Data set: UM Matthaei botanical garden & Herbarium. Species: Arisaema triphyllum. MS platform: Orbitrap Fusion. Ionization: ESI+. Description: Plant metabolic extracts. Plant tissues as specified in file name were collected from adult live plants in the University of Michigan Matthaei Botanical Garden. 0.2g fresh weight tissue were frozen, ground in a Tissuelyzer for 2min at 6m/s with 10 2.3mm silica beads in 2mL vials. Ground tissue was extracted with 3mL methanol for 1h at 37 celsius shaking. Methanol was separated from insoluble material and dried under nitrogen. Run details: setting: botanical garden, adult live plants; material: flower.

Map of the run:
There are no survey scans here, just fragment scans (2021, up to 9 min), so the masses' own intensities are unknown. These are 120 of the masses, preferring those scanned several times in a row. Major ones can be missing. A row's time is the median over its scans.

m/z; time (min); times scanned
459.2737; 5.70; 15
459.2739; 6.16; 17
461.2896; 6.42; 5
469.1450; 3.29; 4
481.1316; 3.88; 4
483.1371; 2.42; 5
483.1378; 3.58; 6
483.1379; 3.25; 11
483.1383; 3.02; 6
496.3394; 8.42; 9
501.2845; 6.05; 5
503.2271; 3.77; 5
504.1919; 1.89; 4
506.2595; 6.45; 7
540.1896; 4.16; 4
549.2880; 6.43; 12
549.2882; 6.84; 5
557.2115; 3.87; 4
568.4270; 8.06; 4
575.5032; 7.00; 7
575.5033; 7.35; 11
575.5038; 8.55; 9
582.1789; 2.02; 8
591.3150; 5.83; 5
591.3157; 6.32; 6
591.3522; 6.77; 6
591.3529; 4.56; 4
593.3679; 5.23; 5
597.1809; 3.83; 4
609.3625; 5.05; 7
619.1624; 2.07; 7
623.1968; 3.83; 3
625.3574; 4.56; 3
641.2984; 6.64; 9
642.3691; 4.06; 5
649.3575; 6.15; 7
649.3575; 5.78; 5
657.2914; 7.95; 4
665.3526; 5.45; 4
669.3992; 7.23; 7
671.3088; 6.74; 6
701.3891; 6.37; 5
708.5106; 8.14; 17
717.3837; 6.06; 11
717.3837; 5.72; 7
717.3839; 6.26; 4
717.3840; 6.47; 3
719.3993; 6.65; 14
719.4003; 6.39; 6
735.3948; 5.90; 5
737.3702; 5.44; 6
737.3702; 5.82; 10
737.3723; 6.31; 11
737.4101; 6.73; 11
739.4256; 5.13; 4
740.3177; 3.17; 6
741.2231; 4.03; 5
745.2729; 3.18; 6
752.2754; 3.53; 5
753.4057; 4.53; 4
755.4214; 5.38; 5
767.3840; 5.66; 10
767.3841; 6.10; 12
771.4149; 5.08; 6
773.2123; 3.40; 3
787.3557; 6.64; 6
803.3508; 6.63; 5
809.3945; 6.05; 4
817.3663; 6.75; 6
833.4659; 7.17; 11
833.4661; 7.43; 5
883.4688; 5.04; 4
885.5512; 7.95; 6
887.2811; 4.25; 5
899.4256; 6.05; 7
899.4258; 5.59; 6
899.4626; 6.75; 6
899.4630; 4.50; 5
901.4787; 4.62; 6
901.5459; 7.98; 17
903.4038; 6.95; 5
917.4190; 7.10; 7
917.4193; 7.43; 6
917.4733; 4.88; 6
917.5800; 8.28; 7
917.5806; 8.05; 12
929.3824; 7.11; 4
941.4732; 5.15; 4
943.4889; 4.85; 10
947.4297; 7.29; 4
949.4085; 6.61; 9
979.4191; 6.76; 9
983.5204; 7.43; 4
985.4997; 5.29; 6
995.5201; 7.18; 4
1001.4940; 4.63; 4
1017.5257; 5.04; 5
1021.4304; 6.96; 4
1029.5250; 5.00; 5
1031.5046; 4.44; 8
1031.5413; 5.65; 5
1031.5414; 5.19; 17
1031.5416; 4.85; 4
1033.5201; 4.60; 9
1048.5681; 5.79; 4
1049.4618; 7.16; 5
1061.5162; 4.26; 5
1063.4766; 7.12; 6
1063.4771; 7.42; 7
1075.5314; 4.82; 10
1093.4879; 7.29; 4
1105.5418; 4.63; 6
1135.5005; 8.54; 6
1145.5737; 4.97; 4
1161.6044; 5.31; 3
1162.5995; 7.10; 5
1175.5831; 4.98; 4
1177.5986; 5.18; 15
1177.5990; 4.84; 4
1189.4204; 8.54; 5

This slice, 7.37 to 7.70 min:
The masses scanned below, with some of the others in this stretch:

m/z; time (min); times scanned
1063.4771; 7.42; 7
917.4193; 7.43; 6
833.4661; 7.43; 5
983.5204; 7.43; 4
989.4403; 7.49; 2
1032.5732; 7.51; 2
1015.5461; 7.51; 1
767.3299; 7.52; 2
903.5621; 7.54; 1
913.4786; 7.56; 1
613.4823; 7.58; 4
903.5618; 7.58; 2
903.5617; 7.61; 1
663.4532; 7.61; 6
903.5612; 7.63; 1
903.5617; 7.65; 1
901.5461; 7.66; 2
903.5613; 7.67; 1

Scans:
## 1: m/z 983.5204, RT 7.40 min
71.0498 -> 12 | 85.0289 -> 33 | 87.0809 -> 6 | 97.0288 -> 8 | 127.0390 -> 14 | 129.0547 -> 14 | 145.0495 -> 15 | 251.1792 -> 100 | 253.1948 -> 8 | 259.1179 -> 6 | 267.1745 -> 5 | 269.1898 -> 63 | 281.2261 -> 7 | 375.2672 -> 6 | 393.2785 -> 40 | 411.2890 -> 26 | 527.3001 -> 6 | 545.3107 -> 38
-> The ion is C50H79O19+. Confidence 0.98.

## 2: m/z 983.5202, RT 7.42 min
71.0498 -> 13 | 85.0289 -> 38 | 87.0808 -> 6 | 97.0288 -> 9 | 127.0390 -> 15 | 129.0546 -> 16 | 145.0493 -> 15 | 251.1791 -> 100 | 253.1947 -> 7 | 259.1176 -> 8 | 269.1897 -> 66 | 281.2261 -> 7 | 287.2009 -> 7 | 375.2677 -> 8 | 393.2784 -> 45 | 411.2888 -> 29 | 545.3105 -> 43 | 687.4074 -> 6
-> The ion is C50H79O19+. Confidence 0.98.

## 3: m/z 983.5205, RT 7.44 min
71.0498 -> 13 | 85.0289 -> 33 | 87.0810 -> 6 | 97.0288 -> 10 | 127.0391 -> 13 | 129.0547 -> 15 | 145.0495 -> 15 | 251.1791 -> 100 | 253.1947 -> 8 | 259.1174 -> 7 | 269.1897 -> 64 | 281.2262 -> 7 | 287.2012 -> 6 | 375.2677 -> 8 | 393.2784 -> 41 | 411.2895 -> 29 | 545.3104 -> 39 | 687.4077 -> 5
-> The ion is C50H79O19+. Confidence 0.98.

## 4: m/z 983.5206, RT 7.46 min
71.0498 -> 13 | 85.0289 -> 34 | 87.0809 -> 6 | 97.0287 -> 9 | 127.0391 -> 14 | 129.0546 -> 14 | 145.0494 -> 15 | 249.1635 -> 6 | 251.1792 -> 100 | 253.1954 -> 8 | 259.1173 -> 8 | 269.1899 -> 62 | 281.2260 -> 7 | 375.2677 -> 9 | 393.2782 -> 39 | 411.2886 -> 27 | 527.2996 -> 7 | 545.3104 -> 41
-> The ion is C50H79O19+. Confidence 0.98.

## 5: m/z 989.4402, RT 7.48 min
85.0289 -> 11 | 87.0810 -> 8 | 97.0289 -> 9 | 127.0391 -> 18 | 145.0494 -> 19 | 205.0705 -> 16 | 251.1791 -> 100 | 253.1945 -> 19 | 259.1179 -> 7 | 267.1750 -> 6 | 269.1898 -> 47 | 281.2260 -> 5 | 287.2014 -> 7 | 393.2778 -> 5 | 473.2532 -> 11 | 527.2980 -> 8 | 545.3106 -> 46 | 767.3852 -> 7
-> By mass alone: 97.0289 C5H5O2+, 85.0289 C4H5O2+.

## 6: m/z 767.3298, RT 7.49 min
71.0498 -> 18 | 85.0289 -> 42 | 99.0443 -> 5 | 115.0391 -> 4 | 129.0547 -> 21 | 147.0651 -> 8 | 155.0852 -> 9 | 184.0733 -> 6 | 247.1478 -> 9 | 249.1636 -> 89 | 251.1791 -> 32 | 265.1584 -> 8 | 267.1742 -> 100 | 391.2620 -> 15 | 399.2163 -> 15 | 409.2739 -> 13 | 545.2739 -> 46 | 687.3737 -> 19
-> Losses from the precursor: SO3 to 687.3737. By mass alone: 155.0852 C12H11+, 147.0651 C6H11O4+, 99.0443 C5H7O2+, 85.0289 C4H5O2+.

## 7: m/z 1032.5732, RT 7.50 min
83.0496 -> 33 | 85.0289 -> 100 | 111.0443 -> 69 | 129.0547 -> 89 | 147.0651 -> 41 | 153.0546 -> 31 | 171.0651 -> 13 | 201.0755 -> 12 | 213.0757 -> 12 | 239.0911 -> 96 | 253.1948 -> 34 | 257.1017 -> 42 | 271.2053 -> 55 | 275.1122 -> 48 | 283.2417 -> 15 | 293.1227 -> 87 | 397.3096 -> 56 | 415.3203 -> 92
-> [M+NH4]+ of C51H82O20; a weak lead is CC1CCC2(OC1)OC1CC3C4CC=C5CC(OC6OC(CO)C(OC7OC(C)C(O)C(O)C7O)C(O)C6OC6OC(C)C(OC7OC(C)C(O)C(O)C7O)C(O)C6O)CCC5(C)C4CCC3(C)C1C2C or something close to it. Confidence 0.51.

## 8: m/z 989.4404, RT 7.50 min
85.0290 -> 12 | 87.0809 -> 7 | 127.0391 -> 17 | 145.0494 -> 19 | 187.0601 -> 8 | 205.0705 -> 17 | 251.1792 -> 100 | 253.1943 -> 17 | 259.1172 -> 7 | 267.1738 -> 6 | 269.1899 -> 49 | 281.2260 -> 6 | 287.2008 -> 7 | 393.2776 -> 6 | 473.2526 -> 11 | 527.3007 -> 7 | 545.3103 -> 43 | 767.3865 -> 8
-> By mass alone: 87.0809 C5H11O+.

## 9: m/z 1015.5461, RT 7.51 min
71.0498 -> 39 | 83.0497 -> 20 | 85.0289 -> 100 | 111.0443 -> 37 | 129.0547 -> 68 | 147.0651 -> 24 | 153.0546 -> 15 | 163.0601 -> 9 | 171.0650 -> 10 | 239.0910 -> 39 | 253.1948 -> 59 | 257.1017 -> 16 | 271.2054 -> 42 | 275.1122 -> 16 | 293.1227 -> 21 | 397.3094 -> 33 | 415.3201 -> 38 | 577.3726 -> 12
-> Comes out with scan 7, and the two masses fit one molecule, C51H82O20, as [M+NH4]+ there and [M+H]+ here. So this ion is probably C51H83O20+.

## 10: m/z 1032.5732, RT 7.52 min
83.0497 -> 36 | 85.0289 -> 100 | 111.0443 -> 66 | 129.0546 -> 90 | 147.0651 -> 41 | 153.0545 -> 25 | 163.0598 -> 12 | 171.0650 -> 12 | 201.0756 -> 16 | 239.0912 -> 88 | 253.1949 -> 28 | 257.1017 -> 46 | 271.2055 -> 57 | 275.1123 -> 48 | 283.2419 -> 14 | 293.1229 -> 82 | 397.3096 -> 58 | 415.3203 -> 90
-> [M+NH4]+ of C51H82O20; a weak lead is CC1CCC2(OC1)OC1CC3C4CC=C5CC(OC6OC(CO)C(OC7OC(C)C(O)C(O)C7O)C(O)C6OC6OC(C)C(OC7OC(C)C(O)C(O)C7O)C(O)C6O)CCC5(C)C4CCC3(C)C1C2C or something close to it. Confidence 0.51. Class: Steroids and steroid derivatives.

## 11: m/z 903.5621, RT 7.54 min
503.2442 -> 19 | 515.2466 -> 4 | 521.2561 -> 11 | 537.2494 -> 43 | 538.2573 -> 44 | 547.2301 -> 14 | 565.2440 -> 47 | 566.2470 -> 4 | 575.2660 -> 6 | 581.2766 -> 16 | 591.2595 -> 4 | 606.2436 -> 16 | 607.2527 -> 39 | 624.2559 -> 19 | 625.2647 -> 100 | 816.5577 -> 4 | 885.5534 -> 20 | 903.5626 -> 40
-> [M+H]+ of C55H74N4O7; a weak lead is C=Cc1c(C)c2cc3nc(c4c5nc(cc6[nH]c(cc1[nH]2)c(C)c6CC)C(C)=C5C(=O)OC4(O)C(=O)OC)C(CCC(=O)OCC=C(C)CCCC(C)CCCC(C)CCCC(C)C)C3C or something close to it. Confidence 0.63. Class: Tetrapyrroles and derivatives.

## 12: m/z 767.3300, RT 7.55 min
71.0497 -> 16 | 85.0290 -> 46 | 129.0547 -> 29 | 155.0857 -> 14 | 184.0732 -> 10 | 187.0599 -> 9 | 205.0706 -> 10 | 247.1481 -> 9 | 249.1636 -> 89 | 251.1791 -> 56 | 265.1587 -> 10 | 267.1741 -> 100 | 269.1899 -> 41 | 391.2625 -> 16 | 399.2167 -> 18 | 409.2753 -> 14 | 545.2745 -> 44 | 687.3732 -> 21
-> Losses from the precursor: SO3 to 687.3732. By mass alone: 155.0857 C12H11+.

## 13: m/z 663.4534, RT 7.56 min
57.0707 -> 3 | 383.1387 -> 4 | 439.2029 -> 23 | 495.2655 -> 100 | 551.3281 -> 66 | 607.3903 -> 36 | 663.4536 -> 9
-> Neutral formula C42H63O4P ([M+H]+); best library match Tris(2,4-di-tert-butylphenyl)phosphate, SMILES CC(C)(C)c1ccc(OP(=O)(Oc2ccc(C(C)(C)C)cc2C(C)(C)C)Oc2ccc(C(C)(C)C)cc2C(C)(C)C)c(C(C)(C)C)c1.

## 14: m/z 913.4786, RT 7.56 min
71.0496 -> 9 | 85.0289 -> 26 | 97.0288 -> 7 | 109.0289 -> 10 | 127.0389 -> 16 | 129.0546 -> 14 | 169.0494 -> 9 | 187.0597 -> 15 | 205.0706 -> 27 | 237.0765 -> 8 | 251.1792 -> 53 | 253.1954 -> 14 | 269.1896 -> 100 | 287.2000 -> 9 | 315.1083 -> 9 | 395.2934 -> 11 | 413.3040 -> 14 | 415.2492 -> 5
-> Ion C46H73O18+, likely [M+H]+ of C46H72O18; structure open. Confidence 0.74.

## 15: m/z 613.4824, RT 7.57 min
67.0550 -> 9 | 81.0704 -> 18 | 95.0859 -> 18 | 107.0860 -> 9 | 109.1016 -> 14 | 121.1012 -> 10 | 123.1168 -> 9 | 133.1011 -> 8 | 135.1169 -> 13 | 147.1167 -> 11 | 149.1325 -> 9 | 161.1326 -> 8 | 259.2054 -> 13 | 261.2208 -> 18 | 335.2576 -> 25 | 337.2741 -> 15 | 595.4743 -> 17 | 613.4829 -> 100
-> Ion C39H65O5+, likely [M+H]+ of C39H64O5; structure open. Confidence 0.98.

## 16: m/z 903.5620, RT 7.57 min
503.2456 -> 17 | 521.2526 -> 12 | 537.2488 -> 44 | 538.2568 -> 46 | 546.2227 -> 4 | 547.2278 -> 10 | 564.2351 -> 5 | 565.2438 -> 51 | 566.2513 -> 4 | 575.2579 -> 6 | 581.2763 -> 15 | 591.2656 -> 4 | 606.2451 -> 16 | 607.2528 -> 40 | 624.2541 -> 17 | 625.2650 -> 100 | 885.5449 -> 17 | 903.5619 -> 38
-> [M+H]+ of C55H74N4O7; a weak lead is C=Cc1c(C)c2cc3nc(c4c5nc(cc6[nH]c(cc1[nH]2)c(C)c6CC)C(C)=C5C(=O)OC4(O)C(=O)OC)C(CCC(=O)OCC=C(C)CCCC(C)CCCC(C)CCCC(C)C)C3C or something close to it. Confidence 0.62.

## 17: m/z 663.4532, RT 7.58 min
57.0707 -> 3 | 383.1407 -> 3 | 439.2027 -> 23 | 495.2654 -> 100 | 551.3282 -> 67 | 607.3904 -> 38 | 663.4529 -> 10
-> Putatively Tris(2,4-di-tert-butylphenyl)phosphate (C42H63O4P, [M+H]+): CC(C)(C)c1ccc(OP(=O)(Oc2ccc(C(C)(C)C)cc2C(C)(C)C)Oc2ccc(C(C)(C)C)cc2C(C)(C)C)c(C(C)(C)C)c1

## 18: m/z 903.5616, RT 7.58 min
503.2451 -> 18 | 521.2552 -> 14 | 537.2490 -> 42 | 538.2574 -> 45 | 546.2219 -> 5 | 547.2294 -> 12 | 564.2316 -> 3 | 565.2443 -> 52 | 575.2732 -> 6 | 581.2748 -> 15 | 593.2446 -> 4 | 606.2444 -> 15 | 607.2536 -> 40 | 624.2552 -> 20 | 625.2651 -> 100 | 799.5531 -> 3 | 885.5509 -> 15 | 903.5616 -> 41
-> [M+H]+ of C55H74N4O7; a weak lead is C=Cc1c(C)c2cc3nc(c4c5nc(cc6[nH]c(cc1[nH]2)c(C)c6CC)C(C)=C5C(=O)OC4(O)C(=O)OC)C(CCC(=O)OCC=C(C)CCCC(C)CCCC(C)CCCC(C)C)C3C or something close to it. Confidence 0.62.

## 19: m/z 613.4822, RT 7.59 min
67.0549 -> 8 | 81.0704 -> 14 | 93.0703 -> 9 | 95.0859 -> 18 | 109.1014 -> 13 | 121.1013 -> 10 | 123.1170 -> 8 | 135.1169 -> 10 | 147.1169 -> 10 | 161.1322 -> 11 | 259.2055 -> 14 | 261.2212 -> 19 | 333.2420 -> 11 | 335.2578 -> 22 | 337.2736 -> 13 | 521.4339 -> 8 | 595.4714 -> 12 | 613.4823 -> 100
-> Ion C39H65O5+, likely [M+H]+ of C39H64O5; structure open. Confidence 0.98.

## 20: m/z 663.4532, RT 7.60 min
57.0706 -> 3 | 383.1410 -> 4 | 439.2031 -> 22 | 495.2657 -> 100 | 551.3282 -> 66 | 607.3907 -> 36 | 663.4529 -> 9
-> [M+H]+ of Tris(2,4-di-tert-butylphenyl)phosphate (C42H63O4P); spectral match. CC(C)(C)c1ccc(OP(=O)(Oc2ccc(C(C)(C)C)cc2C(C)(C)C)Oc2ccc(C(C)(C)C)cc2C(C)(C)C)c(C(C)(C)C)c1

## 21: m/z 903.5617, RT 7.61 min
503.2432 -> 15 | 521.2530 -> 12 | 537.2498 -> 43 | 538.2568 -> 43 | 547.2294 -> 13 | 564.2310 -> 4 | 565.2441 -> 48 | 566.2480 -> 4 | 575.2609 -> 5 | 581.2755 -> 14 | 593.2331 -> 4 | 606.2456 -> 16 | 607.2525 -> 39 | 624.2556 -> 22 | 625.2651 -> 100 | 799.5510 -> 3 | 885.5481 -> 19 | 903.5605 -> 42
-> [M+H]+ of C55H74N4O7; a weak lead is C=Cc1c(C)c2cc3nc(c4c5nc(cc6[nH]c(cc1[nH]2)c(C)c6CC)C(C)=C5C(=O)OC4(O)C(=O)OC)C(CCC(=O)OCC=C(C)CCCC(C)CCCC(C)CCCC(C)C)C3C or something close to it. Confidence 0.63. Class: Tetrapyrroles and derivatives.

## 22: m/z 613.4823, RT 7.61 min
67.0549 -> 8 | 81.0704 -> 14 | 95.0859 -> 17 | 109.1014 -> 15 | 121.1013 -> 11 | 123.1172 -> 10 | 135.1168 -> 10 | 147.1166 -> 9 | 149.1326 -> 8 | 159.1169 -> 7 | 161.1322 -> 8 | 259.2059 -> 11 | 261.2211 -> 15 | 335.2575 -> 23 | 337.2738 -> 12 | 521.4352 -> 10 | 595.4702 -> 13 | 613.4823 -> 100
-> Ion C39H65O5+, likely [M+H]+ of C39H64O5; structure open. Confidence 0.98.

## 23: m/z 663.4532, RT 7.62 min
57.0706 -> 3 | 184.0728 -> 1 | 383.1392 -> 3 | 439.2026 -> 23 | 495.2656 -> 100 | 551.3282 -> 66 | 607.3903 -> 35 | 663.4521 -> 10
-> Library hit: Tris(2,4-di-tert-butylphenyl)phosphate; C42H63O4P; [M+H]+; CC(C)(C)c1ccc(OP(=O)(Oc2ccc(C(C)(C)C)cc2C(C)(C)C)Oc2ccc(C(C)(C)C)cc2C(C)(C)C)c(C(C)(C)C)c1.

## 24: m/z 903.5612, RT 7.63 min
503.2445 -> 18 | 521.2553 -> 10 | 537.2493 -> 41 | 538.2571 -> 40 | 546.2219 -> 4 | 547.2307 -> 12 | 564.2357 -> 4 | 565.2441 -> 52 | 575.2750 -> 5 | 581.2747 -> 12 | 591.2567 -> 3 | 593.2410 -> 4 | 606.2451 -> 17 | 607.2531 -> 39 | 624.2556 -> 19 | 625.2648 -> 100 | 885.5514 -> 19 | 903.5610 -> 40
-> [M+H]+ of C55H74N4O7; a weak lead is C=Cc1c(C)c2cc3nc(c4c5nc(cc6[nH]c(cc1[nH]2)c(C)c6CC)C(C)=C5C(=O)OC4(O)C(=O)OC)C(CCC(=O)OCC=C(C)CCCC(C)CCCC(C)CCCC(C)C)C3C or something close to it. Confidence 0.63. Class: Tetrapyrroles and derivatives.

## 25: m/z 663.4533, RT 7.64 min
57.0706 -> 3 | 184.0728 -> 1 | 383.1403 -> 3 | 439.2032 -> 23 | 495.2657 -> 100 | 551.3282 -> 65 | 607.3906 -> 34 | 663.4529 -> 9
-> Tris(2,4-di-tert-butylphenyl)phosphate, C42H63O4P, [M+H]+, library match (level 2). SMILES CC(C)(C)c1ccc(OP(=O)(Oc2ccc(C(C)(C)C)cc2C(C)(C)C)Oc2ccc(C(C)(C)C)cc2C(C)(C)C)c(C(C)(C)C)c1

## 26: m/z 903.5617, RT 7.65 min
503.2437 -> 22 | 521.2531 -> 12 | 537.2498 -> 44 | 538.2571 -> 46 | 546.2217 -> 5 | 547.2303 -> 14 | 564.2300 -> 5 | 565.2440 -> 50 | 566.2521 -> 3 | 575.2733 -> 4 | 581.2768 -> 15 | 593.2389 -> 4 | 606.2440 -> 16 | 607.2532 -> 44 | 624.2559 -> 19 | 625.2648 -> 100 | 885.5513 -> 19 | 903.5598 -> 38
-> [M+H]+ of C55H74N4O7; a weak lead is C=Cc1c(C)c2cc3nc(c4c5nc(cc6[nH]c(cc1[nH]2)c(C)c6CC)C(C)=C5C(=O)OC4(O)C(=O)OC)C(CCC(=O)OCC=C(C)CCCC(C)CCCC(C)CCCC(C)C)C3C or something close to it. Confidence 0.63.

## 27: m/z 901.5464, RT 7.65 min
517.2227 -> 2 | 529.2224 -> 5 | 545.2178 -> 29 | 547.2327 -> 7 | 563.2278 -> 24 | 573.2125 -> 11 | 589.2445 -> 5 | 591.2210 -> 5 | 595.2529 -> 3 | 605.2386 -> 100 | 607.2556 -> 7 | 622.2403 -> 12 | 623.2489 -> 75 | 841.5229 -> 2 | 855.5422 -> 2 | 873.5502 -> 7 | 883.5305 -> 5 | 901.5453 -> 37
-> Best ion formula, uncertain: C55H73N4O7+. Confidence 0.64.
Ranked candidates for C55H72N4O7 [M+H]+: 43% C=Cc1c(C)c2cc3nc(c4c5[nH]c(cc6nc(cc1[nH]2)C(C=O)=C6CC)c(C)c5C(=O)C4(O)C(=O)OC)C(CCC(=O)OCC=C(C)CCCC(C)CCCC(C)CCCC(C)C)C3C; 57% not listed

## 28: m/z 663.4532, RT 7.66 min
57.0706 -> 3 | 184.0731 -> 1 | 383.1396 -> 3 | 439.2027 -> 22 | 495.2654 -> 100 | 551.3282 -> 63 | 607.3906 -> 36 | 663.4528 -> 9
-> Level 2: Tris(2,4-di-tert-butylphenyl)phosphate | C42H63O4P | [M+H]+ | CC(C)(C)c1ccc(OP(=O)(Oc2ccc(C(C)(C)C)cc2C(C)(C)C)Oc2ccc(C(C)(C)C)cc2C(C)(C)C)c(C(C)(C)C)c1

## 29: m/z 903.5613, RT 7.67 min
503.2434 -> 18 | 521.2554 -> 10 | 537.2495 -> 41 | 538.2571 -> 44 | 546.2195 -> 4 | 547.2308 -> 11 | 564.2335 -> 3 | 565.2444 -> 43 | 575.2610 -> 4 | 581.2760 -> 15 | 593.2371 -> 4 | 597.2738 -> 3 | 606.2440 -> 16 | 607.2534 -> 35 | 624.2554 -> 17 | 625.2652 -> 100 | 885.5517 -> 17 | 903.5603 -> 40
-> [M+H]+ of C55H74N4O7; a weak lead is C=Cc1c(C)c2cc3nc(c4c5nc(cc6[nH]c(cc1[nH]2)c(C)c6CC)C(C)=C5C(=O)OC4(O)C(=O)OC)C(CCC(=O)OCC=C(C)CCCC(C)CCCC(C)CCCC(C)C)C3C or something close to it. Confidence 0.63. Class: Tetrapyrroles and derivatives.

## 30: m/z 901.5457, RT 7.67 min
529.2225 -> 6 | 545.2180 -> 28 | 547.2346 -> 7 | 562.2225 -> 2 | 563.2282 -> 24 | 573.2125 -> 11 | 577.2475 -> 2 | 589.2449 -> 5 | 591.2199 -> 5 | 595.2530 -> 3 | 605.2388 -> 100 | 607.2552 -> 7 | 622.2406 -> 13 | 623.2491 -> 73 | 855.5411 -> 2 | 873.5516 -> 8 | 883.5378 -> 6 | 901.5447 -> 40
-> Best ion formula, uncertain: C55H73N4O7+. Confidence 0.64.
Ranked candidates for C55H72N4O7 [M+H]+: 43% C=Cc1c(C)c2cc3nc(c4c5[nH]c(cc6nc(cc1[nH]2)C(C=O)=C6CC)c(C)c5C(=O)C4(O)C(=O)OC)C(CCC(=O)OCC=C(C)CCCC(C)CCCC(C)CCCC(C)C)C3C; 57% not listed

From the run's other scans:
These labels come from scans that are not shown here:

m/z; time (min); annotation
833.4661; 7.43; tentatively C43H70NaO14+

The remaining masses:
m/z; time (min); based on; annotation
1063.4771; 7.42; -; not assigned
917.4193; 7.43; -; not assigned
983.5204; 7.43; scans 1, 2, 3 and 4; C50H79O19+
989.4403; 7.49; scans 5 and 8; not assigned
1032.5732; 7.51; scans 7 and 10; tentatively CC1CCC2(OC1)OC1CC3C4CC=C5CC(OC6OC(CO)C(OC7OC(C)C(O)C(O)C7O)C(O)C6OC6OC(C)C(OC7OC(C)C(O)C(O)C7O)C(O)C6O)CCC5(C)C4CCC3(C)C1C2C or an isomer, C51H82O20 [M+NH4]+
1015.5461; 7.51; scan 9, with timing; probably [M+H]+ of the molecule that gives 1032.5732 (C51H82O20)
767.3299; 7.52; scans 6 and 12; not assigned
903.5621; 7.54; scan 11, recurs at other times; tentatively C=Cc1c(C)c2cc3nc(c4c5nc(cc6[nH]c(cc1[nH]2)c(C)c6CC)C(C)=C5C(=O)OC4(O)C(=O)OC)C(CCC(=O)OCC=C(C)CCCC(C)CCCC(C)CCCC(C)C)C3C or an isomer, C55H74N4O7 [M+H]+ (perhaps background, or a peak's tail)
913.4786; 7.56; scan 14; probably C46H72O18 [M+H]+
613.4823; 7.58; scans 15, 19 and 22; probably C39H64O5 [M+H]+
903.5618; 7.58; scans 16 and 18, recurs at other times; tentatively C=Cc1c(C)c2cc3nc(c4c5nc(cc6[nH]c(cc1[nH]2)c(C)c6CC)C(C)=C5C(=O)OC4(O)C(=O)OC)C(CCC(=O)OCC=C(C)CCCC(C)CCCC(C)CCCC(C)C)C3C or an isomer, C55H74N4O7 [M+H]+ (perhaps background, or a peak's tail)
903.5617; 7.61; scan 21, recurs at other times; tentatively C=Cc1c(C)c2cc3nc(c4c5nc(cc6[nH]c(cc1[nH]2)c(C)c6CC)C(C)=C5C(=O)OC4(O)C(=O)OC)C(CCC(=O)OCC=C(C)CCCC(C)CCCC(C)CCCC(C)C)C3C or an isomer, C55H74N4O7 [M+H]+ (perhaps background, or a peak's tail)
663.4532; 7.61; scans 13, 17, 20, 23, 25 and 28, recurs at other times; putatively Tris(2,4-di-tert-butylphenyl)phosphate, C42H63O4P [M+H]+, usually a lab contaminant (perhaps background, or a peak's tail)
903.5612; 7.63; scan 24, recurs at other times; tentatively C=Cc1c(C)c2cc3nc(c4c5nc(cc6[nH]c(cc1[nH]2)c(C)c6CC)C(C)=C5C(=O)OC4(O)C(=O)OC)C(CCC(=O)OCC=C(C)CCCC(C)CCCC(C)CCCC(C)C)C3C or an isomer, C55H74N4O7 [M+H]+ (perhaps background, or a peak's tail)
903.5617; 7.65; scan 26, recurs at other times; tentatively C=Cc1c(C)c2cc3nc(c4c5nc(cc6[nH]c(cc1[nH]2)c(C)c6CC)C(C)=C5C(=O)OC4(O)C(=O)OC)C(CCC(=O)OCC=C(C)CCCC(C)CCCC(C)CCCC(C)C)C3C or an isomer, C55H74N4O7 [M+H]+ (perhaps background, or a peak's tail)
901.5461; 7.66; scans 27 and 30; tentatively C55H73N4O7+
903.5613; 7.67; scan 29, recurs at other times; tentatively C=Cc1c(C)c2cc3nc(c4c5nc(cc6[nH]c(cc1[nH]2)c(C)c6CC)C(C)=C5C(=O)OC4(O)C(=O)OC)C(CCC(=O)OCC=C(C)CCCC(C)CCCC(C)CCCC(C)C)C3C or an isomer, C55H74N4O7 [M+H]+ (perhaps background, or a peak's tail)

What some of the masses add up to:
- At 7.51 min, 2 masses probably come from one molecule, tentatively CC1CCC2(OC1)OC1CC3C4CC=C5CC(OC6OC(CO)C(OC7OC(C)C(O)C(O)C7O)C(O)C6OC6OC(C)C(OC7OC(C)C(O)C(O)C7O)C(O)C6O)CCC5(C)C4CCC3(C)C1C2C or an isomer (C51H82O20): 1032.5732 [M+NH4]+ and 1015.5461 [M+H]+.